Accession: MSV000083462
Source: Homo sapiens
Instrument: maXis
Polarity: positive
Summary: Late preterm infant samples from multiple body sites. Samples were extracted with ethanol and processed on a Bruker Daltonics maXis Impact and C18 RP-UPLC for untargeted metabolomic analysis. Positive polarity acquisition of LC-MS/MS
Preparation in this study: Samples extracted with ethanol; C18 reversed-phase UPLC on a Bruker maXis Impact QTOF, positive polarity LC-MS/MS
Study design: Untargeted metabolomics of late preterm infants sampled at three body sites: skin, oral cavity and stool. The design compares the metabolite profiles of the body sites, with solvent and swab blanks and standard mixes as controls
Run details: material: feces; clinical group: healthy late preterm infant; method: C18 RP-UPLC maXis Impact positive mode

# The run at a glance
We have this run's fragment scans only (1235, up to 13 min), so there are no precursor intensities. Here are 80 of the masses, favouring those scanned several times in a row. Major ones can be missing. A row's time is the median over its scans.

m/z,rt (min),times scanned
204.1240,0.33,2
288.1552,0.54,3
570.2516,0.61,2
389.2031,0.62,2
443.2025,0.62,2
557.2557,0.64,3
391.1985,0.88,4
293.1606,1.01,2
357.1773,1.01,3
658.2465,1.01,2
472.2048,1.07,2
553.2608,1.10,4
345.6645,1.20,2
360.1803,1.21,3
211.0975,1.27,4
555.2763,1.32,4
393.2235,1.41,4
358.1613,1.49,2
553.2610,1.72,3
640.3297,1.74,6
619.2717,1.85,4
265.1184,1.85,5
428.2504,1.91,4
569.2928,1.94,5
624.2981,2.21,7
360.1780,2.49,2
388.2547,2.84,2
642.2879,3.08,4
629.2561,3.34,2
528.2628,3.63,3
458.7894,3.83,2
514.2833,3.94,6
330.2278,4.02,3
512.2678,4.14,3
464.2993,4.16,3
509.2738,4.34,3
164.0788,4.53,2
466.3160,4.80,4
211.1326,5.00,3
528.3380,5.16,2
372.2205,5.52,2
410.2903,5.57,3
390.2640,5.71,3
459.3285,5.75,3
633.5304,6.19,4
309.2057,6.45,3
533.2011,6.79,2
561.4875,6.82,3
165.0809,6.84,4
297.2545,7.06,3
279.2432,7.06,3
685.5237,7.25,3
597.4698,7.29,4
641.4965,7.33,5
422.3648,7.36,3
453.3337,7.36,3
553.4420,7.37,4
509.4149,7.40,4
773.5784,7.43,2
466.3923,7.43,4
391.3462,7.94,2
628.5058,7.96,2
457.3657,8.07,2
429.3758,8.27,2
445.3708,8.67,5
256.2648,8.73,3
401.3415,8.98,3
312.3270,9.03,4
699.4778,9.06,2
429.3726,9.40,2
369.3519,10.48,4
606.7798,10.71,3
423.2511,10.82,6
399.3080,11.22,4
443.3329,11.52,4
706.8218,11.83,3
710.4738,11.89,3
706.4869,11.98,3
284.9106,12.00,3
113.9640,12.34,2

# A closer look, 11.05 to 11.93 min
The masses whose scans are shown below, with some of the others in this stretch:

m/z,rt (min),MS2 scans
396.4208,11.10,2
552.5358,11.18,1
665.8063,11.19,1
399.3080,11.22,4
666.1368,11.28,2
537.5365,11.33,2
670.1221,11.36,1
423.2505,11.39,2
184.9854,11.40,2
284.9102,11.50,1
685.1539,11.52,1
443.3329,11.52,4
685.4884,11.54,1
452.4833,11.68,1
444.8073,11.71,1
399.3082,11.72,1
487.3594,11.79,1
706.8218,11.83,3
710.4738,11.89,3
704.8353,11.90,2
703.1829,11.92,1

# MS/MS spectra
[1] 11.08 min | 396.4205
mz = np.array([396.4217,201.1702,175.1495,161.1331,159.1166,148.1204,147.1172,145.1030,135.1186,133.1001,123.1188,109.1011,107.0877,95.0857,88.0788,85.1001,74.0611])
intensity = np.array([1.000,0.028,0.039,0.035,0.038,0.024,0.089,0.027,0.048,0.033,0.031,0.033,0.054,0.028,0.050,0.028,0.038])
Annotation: Tentative composition C26H54NO+. A better scan would help confirm this.

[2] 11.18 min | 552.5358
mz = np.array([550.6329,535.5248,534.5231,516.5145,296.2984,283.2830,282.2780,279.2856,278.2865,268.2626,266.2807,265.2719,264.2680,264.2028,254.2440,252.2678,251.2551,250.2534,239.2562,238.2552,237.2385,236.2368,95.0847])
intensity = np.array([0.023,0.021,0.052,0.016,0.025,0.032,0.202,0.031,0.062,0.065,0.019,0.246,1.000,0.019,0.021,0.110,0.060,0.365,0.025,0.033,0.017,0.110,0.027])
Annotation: Cer 35:1;O2, C35H69NO3, [M+H]+; ceramide by its class-specific fragments. Only the total of carbons and double bonds is known.
Annotated peaks:
264.2680 C18H34N+
250.2534 C17H32N+
236.2368 C16H30N+

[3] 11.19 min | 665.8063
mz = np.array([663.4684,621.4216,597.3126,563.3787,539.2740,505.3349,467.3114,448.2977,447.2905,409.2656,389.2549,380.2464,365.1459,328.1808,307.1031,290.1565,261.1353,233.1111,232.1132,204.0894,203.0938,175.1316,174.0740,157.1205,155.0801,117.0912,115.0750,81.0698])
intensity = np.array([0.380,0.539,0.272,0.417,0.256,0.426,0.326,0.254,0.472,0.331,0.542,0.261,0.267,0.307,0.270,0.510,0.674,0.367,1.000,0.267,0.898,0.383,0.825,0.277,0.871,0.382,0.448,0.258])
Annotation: By mass alone: 117.0912 C6H13O2+, 115.0750 C6H11O2+, 81.0698 C6H9+. No confident formula. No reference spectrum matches.

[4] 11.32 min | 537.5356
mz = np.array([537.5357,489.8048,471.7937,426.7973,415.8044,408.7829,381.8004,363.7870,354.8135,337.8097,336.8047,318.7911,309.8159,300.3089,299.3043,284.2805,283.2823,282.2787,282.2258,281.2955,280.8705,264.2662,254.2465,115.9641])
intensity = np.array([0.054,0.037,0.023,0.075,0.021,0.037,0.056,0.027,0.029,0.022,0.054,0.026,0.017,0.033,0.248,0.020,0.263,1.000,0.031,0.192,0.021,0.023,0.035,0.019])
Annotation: [M+H]+ of C34H68N2O2; a weak lead is N-[2-(hexadecanoylamino)ethyl]hexadecanamide, CCCCCCCCCCCCCCCC(=O)NCCNC(=O)CCCCCCCCCCCCCCC or something close to it. Likely class: Fatty Acyls.
Annotated peaks:
537.5357 C34H69N2O2+ (precursor)
282.2787 C18H36NO+
281.2955 C18H37N2+

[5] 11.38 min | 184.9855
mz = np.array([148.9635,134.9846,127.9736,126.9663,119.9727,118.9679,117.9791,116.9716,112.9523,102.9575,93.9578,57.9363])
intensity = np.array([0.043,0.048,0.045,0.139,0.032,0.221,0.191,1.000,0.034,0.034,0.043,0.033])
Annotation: Likely inorganic or metal-containing ion.

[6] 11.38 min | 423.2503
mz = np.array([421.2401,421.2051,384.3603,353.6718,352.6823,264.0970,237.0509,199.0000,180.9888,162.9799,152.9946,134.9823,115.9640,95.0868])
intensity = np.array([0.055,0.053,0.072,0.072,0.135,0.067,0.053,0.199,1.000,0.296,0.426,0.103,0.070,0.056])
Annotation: Tentative composition C20H40O7P+. This ion alone may not settle the call.

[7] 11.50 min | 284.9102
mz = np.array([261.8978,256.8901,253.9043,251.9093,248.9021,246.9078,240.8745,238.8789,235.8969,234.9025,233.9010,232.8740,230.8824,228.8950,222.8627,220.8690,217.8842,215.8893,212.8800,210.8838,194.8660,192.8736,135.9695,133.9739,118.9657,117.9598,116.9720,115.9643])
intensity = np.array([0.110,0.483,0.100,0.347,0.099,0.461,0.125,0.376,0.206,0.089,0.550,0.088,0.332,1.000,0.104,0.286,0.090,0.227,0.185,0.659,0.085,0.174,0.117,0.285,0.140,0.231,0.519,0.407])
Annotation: Likely inorganic or metal-containing ion.

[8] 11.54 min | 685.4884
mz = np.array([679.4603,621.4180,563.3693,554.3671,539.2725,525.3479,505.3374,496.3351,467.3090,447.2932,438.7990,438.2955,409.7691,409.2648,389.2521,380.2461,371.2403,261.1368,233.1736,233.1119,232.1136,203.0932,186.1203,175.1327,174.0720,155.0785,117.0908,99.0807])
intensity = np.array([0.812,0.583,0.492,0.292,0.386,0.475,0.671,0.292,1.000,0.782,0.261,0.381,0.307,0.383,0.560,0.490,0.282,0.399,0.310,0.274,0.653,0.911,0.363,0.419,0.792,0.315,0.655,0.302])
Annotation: By mass alone: 117.0908 C6H13O2+, 99.0807 C6H11O+. No confident formula. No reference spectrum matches.

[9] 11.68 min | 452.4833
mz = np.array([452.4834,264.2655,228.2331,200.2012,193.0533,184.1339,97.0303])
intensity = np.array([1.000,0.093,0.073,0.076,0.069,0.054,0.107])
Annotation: Tentative composition C30H62NO+. A better scan would help confirm this.

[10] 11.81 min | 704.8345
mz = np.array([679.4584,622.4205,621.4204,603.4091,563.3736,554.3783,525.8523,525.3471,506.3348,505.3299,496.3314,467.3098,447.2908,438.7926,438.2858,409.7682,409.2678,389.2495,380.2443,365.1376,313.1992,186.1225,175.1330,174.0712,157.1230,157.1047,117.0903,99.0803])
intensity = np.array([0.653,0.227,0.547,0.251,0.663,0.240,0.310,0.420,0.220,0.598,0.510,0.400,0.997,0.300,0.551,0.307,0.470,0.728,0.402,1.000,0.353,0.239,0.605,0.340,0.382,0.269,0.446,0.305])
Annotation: By mass alone: 157.1230 C9H17O2+, 99.0803 C6H11O+. No confident formula. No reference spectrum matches.

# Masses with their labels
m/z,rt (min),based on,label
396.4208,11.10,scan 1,tentatively C26H54NO+
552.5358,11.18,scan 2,"Cer 35:1;O2, C35H69NO3 [M+H]+"
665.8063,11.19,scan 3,not assigned
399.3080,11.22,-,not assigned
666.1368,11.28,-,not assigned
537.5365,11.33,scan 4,"tentatively N-[2-(hexadecanoylamino)ethyl]hexadecanamide or an isomer, C34H68N2O2 [M+H]+, usually a lab contaminant"
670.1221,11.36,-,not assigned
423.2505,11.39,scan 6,tentatively C20H40O7P+
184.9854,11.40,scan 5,probably an inorganic or metal-containing ion
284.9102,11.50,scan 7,probably an inorganic or metal-containing ion
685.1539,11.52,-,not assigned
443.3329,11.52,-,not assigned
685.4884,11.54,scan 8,not assigned
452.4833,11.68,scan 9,tentatively C30H62NO+
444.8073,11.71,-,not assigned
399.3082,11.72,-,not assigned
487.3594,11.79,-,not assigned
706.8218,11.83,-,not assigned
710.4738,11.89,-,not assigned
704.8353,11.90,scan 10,not assigned
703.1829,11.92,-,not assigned